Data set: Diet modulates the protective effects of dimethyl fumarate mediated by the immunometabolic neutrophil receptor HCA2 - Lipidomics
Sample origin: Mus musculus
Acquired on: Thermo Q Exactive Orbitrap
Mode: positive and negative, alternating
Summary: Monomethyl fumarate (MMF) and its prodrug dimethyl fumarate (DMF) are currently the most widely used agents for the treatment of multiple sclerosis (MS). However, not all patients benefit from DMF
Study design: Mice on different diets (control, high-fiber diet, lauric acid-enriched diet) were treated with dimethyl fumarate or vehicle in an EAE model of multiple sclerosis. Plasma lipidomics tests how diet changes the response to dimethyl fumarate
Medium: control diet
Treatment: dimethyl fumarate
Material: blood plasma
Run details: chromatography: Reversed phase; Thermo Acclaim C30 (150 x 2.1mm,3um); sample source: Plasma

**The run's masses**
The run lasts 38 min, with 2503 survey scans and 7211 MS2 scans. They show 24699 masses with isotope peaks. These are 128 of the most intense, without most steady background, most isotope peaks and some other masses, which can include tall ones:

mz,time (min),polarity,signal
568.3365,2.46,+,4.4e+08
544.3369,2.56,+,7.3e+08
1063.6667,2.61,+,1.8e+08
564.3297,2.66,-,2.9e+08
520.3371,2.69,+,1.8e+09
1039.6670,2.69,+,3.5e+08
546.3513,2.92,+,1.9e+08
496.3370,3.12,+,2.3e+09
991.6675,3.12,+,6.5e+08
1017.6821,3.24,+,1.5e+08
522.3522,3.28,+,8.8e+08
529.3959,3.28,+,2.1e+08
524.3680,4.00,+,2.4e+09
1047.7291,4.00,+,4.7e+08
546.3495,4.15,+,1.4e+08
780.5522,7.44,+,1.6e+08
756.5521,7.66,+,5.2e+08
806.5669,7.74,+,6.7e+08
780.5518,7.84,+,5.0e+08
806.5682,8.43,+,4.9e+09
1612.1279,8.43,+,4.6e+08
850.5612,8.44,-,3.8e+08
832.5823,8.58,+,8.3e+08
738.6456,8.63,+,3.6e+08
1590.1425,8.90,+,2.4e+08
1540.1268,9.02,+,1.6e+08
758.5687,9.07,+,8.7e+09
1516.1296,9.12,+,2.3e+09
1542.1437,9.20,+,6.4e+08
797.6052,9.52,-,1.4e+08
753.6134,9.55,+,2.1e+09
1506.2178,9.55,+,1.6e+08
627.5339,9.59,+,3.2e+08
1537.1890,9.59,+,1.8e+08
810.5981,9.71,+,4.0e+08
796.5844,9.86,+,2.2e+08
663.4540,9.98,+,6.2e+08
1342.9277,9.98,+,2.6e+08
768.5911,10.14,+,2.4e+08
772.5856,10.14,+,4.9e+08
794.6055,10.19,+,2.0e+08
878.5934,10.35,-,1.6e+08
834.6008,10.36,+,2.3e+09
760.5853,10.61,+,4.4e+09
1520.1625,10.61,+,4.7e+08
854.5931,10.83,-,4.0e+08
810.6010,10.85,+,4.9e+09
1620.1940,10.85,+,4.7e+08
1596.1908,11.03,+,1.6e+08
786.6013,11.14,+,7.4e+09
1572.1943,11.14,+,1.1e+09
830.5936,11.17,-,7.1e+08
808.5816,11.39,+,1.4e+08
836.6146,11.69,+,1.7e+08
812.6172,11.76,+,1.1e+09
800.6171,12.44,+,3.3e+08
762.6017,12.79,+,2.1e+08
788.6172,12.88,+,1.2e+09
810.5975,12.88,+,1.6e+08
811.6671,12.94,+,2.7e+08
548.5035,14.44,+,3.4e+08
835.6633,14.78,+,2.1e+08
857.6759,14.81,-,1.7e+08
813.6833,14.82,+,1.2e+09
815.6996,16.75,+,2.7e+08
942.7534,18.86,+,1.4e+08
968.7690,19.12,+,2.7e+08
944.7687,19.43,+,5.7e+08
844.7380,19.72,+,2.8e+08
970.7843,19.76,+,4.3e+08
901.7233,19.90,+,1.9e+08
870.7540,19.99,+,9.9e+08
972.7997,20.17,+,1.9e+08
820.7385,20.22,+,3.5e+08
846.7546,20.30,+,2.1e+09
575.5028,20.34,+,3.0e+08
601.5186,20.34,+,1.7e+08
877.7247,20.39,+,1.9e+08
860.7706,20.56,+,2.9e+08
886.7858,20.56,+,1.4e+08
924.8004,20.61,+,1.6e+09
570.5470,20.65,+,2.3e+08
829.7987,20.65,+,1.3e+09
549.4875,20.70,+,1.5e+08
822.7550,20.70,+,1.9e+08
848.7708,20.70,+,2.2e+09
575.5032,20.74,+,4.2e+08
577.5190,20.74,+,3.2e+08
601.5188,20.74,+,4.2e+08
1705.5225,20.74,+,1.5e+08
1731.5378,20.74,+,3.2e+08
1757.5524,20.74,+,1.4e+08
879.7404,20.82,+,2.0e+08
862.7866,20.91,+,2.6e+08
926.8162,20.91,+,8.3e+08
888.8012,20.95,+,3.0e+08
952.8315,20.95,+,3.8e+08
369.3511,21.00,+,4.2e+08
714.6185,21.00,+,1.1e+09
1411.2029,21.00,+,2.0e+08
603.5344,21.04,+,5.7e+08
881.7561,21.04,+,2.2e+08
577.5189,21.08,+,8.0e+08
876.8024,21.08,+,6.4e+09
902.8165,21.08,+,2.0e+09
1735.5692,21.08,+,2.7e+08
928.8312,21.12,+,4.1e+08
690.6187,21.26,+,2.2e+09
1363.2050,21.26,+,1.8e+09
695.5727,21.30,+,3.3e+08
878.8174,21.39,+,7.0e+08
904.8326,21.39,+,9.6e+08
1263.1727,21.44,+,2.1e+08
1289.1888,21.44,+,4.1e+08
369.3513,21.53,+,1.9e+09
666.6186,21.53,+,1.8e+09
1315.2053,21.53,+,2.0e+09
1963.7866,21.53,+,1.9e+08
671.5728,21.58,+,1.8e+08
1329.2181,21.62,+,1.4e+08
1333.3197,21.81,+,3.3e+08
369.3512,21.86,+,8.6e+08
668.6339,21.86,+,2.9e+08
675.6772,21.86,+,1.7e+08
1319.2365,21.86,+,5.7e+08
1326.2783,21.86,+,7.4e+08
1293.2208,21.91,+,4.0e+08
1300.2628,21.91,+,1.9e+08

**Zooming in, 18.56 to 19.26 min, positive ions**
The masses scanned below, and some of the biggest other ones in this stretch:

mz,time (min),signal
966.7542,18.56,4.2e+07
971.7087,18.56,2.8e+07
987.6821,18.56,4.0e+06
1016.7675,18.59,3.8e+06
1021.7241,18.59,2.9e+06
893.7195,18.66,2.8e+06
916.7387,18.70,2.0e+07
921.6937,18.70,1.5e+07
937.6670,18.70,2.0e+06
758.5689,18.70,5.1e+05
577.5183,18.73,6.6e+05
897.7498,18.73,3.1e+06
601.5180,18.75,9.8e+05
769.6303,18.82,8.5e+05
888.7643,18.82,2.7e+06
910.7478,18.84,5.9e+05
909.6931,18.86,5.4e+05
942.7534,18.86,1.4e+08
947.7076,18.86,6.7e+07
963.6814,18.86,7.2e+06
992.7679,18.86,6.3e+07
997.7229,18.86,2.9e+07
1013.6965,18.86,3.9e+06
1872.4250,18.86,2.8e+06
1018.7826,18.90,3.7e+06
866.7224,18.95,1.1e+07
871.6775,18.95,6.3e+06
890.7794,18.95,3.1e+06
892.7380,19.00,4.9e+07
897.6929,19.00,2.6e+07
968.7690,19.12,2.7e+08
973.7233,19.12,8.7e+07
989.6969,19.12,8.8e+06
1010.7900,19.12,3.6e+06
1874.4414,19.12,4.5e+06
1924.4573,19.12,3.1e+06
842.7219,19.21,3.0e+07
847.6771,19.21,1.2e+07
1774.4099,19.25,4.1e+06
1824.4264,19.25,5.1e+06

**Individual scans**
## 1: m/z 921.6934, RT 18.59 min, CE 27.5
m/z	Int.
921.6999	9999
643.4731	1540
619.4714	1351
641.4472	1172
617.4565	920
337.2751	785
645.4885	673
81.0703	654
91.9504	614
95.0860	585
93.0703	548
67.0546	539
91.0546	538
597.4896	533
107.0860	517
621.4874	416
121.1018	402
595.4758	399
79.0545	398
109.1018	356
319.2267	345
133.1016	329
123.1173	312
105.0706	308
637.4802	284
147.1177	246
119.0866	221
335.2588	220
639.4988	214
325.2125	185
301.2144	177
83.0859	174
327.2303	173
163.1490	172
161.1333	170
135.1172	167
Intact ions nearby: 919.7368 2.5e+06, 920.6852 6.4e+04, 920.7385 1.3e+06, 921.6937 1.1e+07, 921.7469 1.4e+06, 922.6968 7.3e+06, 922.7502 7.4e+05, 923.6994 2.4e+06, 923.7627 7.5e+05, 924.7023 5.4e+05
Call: Ion formula probably C59H94NaO6+.
Assigned peaks: 921.6999: C59H94NaO6+ (precursor); 337.2751: C21H37O3+; 327.2303: C20H32NaO2+; 325.2125: C20H30NaO2+; 301.2144: C18H30NaO2+; 163.1490: C12H19+; 161.1333: C12H17+; 147.1177: C11H15+; 135.1172: C10H15+; 133.1016: C10H13+; 123.1173: C9H15+; 121.1018: C9H13+; 119.0866: C9H11+; 109.1018: C8H13+; 107.0860: C8H11+; 105.0706: C8H9+; 95.0860: C7H11+; 93.0703: C7H9+; 91.0546: C7H7+; 83.0859: C6H11+; 81.0703: C6H9+; 79.0545: C6H7+; 67.0546: C5H7+

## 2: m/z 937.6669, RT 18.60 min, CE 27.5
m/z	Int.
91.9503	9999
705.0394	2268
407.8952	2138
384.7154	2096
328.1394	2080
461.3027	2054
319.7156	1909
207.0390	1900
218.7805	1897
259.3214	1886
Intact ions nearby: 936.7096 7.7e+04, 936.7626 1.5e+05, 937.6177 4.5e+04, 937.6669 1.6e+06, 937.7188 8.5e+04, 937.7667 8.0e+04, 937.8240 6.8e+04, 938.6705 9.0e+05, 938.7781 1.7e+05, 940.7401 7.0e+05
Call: Comes out with scan 1, and together they fit one molecule, C59H94O6, as [M+Na]+ there and [M+K]+ here. That would make the ion C59H94KO6+.

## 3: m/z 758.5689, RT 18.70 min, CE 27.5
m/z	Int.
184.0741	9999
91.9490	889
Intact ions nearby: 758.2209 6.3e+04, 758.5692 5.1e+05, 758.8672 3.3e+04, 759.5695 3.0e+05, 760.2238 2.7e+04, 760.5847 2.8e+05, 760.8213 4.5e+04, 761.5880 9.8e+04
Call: phosphatidylcholine; PC 34:2; C42H80NO8P; [M+H]+.
Assigned peaks: 184.0741: C5H15NO4P+

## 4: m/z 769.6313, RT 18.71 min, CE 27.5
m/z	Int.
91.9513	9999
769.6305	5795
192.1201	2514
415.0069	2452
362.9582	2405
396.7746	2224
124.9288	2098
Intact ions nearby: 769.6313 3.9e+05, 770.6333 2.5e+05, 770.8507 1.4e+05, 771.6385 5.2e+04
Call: The ion is C47H86NaO6+. This scan alone may not settle the call. Much of the strong signal is not assigned to this ion.

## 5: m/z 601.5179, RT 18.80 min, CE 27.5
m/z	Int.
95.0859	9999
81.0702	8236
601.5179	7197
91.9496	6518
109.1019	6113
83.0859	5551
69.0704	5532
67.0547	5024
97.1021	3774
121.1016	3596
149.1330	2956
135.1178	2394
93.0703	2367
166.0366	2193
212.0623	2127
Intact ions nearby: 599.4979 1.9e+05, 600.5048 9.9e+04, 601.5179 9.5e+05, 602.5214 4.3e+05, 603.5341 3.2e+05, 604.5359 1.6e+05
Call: Ion formula probably C39H69O4+.
Assigned peaks: 601.5179: C39H69O4+ (precursor); 149.1330: C11H17+; 135.1178: C10H15+; 121.1016: C9H13+; 109.1019: C8H13+; 97.1021: C7H13+; 95.0859: C7H11+; 93.0703: C7H9+; 83.0859: C6H11+; 81.0702: C6H9+; 69.0704: C5H9+; 67.0547: C5H7+

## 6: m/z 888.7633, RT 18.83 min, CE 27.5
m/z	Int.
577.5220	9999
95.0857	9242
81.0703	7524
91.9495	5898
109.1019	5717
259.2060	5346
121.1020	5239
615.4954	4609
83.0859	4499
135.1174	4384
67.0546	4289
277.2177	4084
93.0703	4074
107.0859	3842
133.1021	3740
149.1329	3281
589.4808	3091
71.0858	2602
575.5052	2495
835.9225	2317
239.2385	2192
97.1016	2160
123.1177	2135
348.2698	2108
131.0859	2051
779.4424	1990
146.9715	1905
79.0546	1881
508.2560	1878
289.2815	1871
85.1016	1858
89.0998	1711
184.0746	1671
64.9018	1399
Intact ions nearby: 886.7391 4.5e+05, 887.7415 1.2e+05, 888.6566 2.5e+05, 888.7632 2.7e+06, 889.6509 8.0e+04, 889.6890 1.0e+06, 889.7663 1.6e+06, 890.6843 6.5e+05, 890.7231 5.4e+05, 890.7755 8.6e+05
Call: The ion is C55H102NO7+.
Assigned peaks: 589.4808: C37H65O5+; 577.5220: C37H69O4+; 575.5052: C37H67O4+; 348.2698: C25H34N+; 277.2177: C18H29O2+; 259.2060: C18H27O+; 239.2385: C16H31O+; 149.1329: C11H17+; 135.1174: C10H15+; 133.1021: C10H13+; 131.0859: C10H11+; 123.1177: C9H15+; 121.1020: C9H13+; 109.1019: C8H13+; 107.0859: C8H11+; 97.1016: C7H13+; 95.0857: C7H11+; 93.0703: C7H9+; 85.1016: C6H13+; 83.0859: C6H11+; 81.0703: C6H9+; 79.0546: C6H7+; 71.0858: C5H11+; 67.0546: C5H7+

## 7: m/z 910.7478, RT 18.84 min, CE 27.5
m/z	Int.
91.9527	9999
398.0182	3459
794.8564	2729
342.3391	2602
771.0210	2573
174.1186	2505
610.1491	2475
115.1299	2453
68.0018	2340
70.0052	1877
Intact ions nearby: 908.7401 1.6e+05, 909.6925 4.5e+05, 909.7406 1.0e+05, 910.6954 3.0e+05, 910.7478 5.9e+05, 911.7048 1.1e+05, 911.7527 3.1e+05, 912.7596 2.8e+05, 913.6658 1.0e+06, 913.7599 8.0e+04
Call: Ion formula probably C57H100NO7+. This scan alone may not settle the call. Much of the strong signal is not assigned to this ion.

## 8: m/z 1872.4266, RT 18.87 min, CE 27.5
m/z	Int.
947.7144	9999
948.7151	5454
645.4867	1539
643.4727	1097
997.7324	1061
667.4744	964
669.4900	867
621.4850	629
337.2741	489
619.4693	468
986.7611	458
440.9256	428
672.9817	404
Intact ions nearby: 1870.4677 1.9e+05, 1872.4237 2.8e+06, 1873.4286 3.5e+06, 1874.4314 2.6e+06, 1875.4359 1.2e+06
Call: The ion is C122H192NaO12+. Another ion of the same compound would help confirm this. Much of the strong signal is not assigned to this ion.

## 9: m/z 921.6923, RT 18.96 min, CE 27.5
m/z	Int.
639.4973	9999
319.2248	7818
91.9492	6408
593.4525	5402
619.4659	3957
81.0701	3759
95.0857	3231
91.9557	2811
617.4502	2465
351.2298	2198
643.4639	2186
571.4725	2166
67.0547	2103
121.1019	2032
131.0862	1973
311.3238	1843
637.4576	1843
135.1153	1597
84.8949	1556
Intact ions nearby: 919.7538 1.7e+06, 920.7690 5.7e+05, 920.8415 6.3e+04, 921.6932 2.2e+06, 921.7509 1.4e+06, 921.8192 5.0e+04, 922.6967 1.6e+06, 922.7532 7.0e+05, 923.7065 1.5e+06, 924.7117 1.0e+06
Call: Ion formula probably C59H94NaO6+.
Assigned peaks: 637.4576: C42H62NaO3+; 593.4525: C37H62NaO4+; 351.2298: C22H32NaO2+; 319.2248: C18H32NaO3+; 131.0862: C10H11+; 121.1019: C9H13+; 95.0857: C7H11+; 81.0701: C6H9+; 67.0547: C5H7+

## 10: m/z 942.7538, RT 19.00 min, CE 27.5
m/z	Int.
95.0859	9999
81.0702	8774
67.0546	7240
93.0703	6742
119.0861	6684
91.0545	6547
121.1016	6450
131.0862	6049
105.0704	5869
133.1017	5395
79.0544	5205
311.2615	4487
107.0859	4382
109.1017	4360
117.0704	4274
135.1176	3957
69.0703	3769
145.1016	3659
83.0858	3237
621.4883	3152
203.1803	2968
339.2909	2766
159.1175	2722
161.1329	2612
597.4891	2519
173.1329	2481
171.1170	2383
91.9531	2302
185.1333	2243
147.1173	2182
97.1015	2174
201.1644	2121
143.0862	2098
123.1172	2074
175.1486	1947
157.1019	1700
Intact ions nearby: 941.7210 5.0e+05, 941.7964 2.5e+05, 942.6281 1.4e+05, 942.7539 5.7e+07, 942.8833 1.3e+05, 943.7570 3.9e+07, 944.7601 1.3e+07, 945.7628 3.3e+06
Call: The ion is C61H100NO6+. Class: Glycerolipids.
Assigned peaks: 621.4883: C41H65O4+; 597.4891: C39H65O4+; 339.2909: C21H39O3+; 203.1803: C15H23+; 201.1644: C15H21+; 185.1333: C14H17+; 175.1486: C13H19+; 173.1329: C13H17+; 171.1170: C13H15+; 161.1329: C12H17+; 159.1175: C12H15+; 157.1019: C12H13+; 147.1173: C11H15+; 145.1016: C11H13+; 143.0862: C11H11+; 135.1176: C10H15+; 133.1017: C10H13+; 131.0862: C10H11+; 123.1172: C9H15+; 121.1016: C9H13+; 119.0861: C9H11+; 117.0704: C9H9+; 109.1017: C8H13+; 107.0859: C8H11+; 105.0704: C8H9+; 97.1015: C7H13+; 95.0859: C7H11+; 93.0703: C7H9+; 91.0545: C7H7+; 83.0858: C6H11+; 81.0702: C6H9+; 79.0544: C6H7+; 69.0703: C5H9+; 67.0546: C5H7+

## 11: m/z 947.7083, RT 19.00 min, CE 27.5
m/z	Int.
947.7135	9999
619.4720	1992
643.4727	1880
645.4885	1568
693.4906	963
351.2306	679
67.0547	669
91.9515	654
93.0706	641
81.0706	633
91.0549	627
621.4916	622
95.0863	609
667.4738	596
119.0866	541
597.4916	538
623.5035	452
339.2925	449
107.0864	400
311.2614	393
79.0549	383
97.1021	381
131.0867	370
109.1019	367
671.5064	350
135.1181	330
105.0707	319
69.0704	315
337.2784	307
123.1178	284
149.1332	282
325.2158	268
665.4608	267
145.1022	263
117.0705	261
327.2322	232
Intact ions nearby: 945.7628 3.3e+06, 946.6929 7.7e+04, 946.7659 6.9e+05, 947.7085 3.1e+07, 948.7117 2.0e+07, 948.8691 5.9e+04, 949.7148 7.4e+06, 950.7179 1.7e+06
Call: Elutes with scan 10, and together they fit one molecule, C61H96O6, as [M+NH4]+ there and [M+Na]+ here. So this ion is probably C61H96NaO6+.
Assigned peaks: 947.7135: C61H96NaO6+ (precursor); 339.2925: C21H39O3+; 311.2614: C19H35O3+; 149.1332: C11H17+; 145.1022: C11H13+; 135.1181: C10H15+; 131.0867: C10H11+; 123.1178: C9H15+; 119.0866: C9H11+; 117.0705: C9H9+; 109.1019: C8H13+; 107.0864: C8H11+; 105.0707: C8H9+; 97.1021: C7H13+; 95.0863: C7H11+; 93.0706: C7H9+; 91.0549: C7H7+; 81.0706: C6H9+; 79.0549: C6H7+; 69.0704: C5H9+; 67.0547: C5H7+

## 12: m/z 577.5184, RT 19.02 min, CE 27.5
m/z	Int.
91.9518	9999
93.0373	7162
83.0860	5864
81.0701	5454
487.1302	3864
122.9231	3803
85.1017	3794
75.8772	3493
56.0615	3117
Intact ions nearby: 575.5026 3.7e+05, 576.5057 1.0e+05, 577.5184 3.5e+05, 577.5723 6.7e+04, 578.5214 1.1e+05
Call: The ion is C37H69O4+. This scan alone may not settle the call. Much of the strong signal is not assigned to this ion.

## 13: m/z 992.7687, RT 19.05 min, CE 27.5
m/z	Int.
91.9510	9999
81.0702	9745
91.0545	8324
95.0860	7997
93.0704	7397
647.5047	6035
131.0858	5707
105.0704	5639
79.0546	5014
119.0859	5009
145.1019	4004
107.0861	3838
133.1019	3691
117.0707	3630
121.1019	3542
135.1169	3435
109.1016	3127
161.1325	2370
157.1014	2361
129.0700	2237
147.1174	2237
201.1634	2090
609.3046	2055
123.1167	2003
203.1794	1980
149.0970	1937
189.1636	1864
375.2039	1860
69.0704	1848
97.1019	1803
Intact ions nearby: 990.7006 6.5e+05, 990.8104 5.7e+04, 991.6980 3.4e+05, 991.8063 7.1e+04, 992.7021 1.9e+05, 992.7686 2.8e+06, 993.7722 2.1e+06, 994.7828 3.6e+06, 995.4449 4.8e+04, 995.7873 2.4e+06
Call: The ion is C65H102NO6+. Class: Glycerolipids.
Assigned peaks: 647.5047: C43H67O4+; 375.2039: C21H29NO5+•; 203.1794: C15H23+; 201.1634: C15H21+; 189.1636: C14H21+; 161.1325: C12H17+; 157.1014: C12H13+; 149.0970: C10H13O+; 147.1174: C11H15+; 145.1019: C11H13+; 135.1169: C10H15+; 133.1019: C10H13+; 131.0858: C10H11+; 129.0700: C10H9+; 123.1167: C9H15+; 121.1019: C9H13+; 119.0859: C9H11+; 117.0707: C9H9+; 109.1016: C8H13+; 107.0861: C8H11+; 105.0704: C8H9+; 97.1019: C7H13+; 95.0860: C7H11+; 93.0704: C7H9+; 91.0545: C7H7+; 81.0702: C6H9+; 79.0546: C6H7+; 69.0704: C5H9+

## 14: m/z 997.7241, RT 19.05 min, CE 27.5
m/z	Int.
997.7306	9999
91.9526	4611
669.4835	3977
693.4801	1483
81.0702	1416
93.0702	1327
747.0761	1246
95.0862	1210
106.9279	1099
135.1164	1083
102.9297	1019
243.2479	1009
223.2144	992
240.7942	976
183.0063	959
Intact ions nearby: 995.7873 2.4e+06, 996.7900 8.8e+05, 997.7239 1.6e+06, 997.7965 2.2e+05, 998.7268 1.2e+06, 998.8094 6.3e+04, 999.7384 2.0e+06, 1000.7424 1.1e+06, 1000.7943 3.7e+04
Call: Appears at about the same time as scan 13, and together they fit one molecule, C65H98O6, as [M+NH4]+ there and [M+Na]+ here. That would make the ion C65H98NaO6+.

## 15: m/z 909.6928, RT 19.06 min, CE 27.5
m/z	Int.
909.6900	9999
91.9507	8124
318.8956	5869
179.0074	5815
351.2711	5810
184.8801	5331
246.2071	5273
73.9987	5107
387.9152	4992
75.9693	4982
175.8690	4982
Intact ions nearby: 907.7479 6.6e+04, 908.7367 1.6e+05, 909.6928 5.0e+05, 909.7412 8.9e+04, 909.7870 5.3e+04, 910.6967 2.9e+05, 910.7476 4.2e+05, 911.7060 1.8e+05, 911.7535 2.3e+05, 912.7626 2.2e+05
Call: Ion formula probably C58H94NaO6+. Another ion of the same compound would help confirm this. Much of the strong signal is not assigned to this ion.

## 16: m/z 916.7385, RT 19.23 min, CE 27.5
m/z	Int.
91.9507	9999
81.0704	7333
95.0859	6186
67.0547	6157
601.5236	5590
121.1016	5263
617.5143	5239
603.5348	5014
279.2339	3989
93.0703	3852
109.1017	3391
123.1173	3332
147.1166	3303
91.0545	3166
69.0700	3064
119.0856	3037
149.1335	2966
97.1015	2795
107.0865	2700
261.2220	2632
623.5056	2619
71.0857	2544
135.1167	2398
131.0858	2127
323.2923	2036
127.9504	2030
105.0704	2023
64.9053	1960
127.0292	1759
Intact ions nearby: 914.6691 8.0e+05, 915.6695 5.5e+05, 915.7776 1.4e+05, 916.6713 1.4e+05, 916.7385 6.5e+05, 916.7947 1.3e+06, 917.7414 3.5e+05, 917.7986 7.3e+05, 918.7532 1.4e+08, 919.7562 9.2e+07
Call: This mass peaks at the same time as that of scan 1, and together they fit one molecule, C59H94O6, as [M+Na]+ there and [M+NH4]+ here. That would make the ion C59H98NO6+.
Assigned peaks: 623.5056: C41H67O4+; 617.5143: C39H69O5+; 603.5348: C39H71O4+; 601.5236: C39H69O4+; 279.2339: C18H31O2+; 261.2220: C18H29O+; 149.1335: C11H17+; 147.1166: C11H15+; 135.1167: C10H15+; 131.0858: C10H11+; 123.1173: C9H15+; 121.1016: C9H13+; 119.0856: C9H11+; 109.1017: C8H13+; 107.0865: C8H11+; 105.0704: C8H9+; 97.1015: C7H13+; 95.0859: C7H11+; 93.0703: C7H9+; 91.0545: C7H7+; 81.0704: C6H9+; 71.0857: C5H11+; 69.0700: C5H9+; 67.0547: C5H7+

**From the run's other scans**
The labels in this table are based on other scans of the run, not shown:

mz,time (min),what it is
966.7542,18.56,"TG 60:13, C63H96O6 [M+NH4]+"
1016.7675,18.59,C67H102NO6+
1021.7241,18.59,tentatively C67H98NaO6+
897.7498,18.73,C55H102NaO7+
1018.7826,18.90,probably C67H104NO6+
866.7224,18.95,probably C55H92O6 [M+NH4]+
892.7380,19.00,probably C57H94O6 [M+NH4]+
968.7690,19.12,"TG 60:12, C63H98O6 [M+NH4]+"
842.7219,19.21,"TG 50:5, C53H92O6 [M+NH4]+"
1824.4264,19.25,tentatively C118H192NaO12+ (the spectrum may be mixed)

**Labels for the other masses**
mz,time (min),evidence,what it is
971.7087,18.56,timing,probably [M+Na]+ of the molecule that gives 966.7542 (TG 60:13)
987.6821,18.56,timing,probably [M+K]+ of the molecule that gives 966.7542 (TG 60:13)
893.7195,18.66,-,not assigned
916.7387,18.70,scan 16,"tentatively C59H98NO6+ (the spectrum may be mixed), which with 921.6937 and 937.6670 fits [M+NH4]+ of C59H94O6"
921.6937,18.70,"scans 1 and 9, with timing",probably [M+Na]+ of the molecule that gives 916.7387 (tentatively C59H94O6)
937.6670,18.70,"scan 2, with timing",probably [M+K]+ of the molecule that gives 916.7387 (tentatively C59H94O6)
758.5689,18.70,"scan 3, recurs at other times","PC 34:2, C42H80NO8P [M+H]+ (perhaps background, or a peak's tail)"
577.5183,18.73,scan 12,probably C37H69O4+ (the spectrum may be mixed)
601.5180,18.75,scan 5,tentatively C39H69O4+
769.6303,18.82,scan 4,probably C47H86NaO6+ (the spectrum may be mixed)
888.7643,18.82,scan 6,C55H102NO7+
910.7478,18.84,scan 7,tentatively C57H100NO7+ (the spectrum may be mixed)
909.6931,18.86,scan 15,tentatively C58H94NaO6+ (the spectrum may be mixed)
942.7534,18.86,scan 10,"C61H100NO6+, which with 947.7076, 963.6814 and 1872.4250 fits [M+NH4]+ of C61H96O6"
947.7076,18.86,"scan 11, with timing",probably [M+Na]+ of the molecule that gives 942.7534 (C61H96O6)
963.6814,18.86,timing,probably [M+K]+ of the molecule that gives 942.7534 (C61H96O6)
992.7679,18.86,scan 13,"C65H102NO6+, which with 997.7229 and 1013.6965 fits [M+NH4]+ of C65H98O6"
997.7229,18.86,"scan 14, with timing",probably [M+Na]+ of the molecule that gives 992.7679 (C65H98O6)
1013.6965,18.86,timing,probably [M+K]+ of the molecule that gives 992.7679 (C65H98O6)
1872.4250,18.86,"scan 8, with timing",probably [2M+Na]+ of the molecule that gives 942.7534 (C61H96O6)
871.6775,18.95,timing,probably [M+Na]+ of the molecule that gives 866.7224 (C55H92O6)
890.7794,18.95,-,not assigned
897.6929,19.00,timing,probably [M+Na]+ of the molecule that gives 892.7380 (C57H94O6)
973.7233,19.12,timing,probably [M+Na]+ of the molecule that gives 968.7690 (TG 60:12)
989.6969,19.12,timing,probably [M+K]+ of the molecule that gives 968.7690 (TG 60:12)
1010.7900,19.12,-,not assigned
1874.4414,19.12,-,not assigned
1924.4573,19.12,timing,probably [2M+Na]+ of the molecule that gives 968.7690 (TG 60:12)
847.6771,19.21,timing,probably [M+Na]+ of the molecule that gives 842.7219 (TG 50:5)
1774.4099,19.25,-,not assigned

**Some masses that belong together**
- At 18.56 min, 3 masses probably come from one molecule, TG 60:13 (C63H96O6): 966.7542 [M+NH4]+, 971.7087 [M+Na]+ and 987.6821 [M+K]+.
- At 18.70 min, 3 masses probably come from one molecule, C59H94O6: 916.7387 [M+NH4]+, 921.6937 [M+Na]+ and 937.6670 [M+K]+.
- At 18.86 min, 4 masses probably come from one molecule, C61H96O6: 942.7534 [M+NH4]+, 947.7076 [M+Na]+, 963.6814 [M+K]+ and 1872.4250 [2M+Na]+.
- At 18.86 min, 3 masses probably come from one molecule, C65H98O6: 992.7679 [M+NH4]+, 997.7229 [M+Na]+ and 1013.6965 [M+K]+.
- At 18.95 min, 2 masses probably come from one molecule, C55H92O6: 866.7224 [M+NH4]+ and 871.6775 [M+Na]+.
- At 19.00 min, 2 masses probably come from one molecule, C57H94O6: 892.7380 [M+NH4]+ and 897.6929 [M+Na]+.
- At 19.12 min, 4 masses probably come from one molecule, TG 60:12 (C63H98O6): 968.7690 [M+NH4]+, 973.7233 [M+Na]+, 989.6969 [M+K]+ and 1924.4573 [2M+Na]+.
- At 19.21 min, 2 masses probably come from one molecule, TG 50:5 (C53H92O6): 842.7219 [M+NH4]+ and 847.6771 [M+Na]+.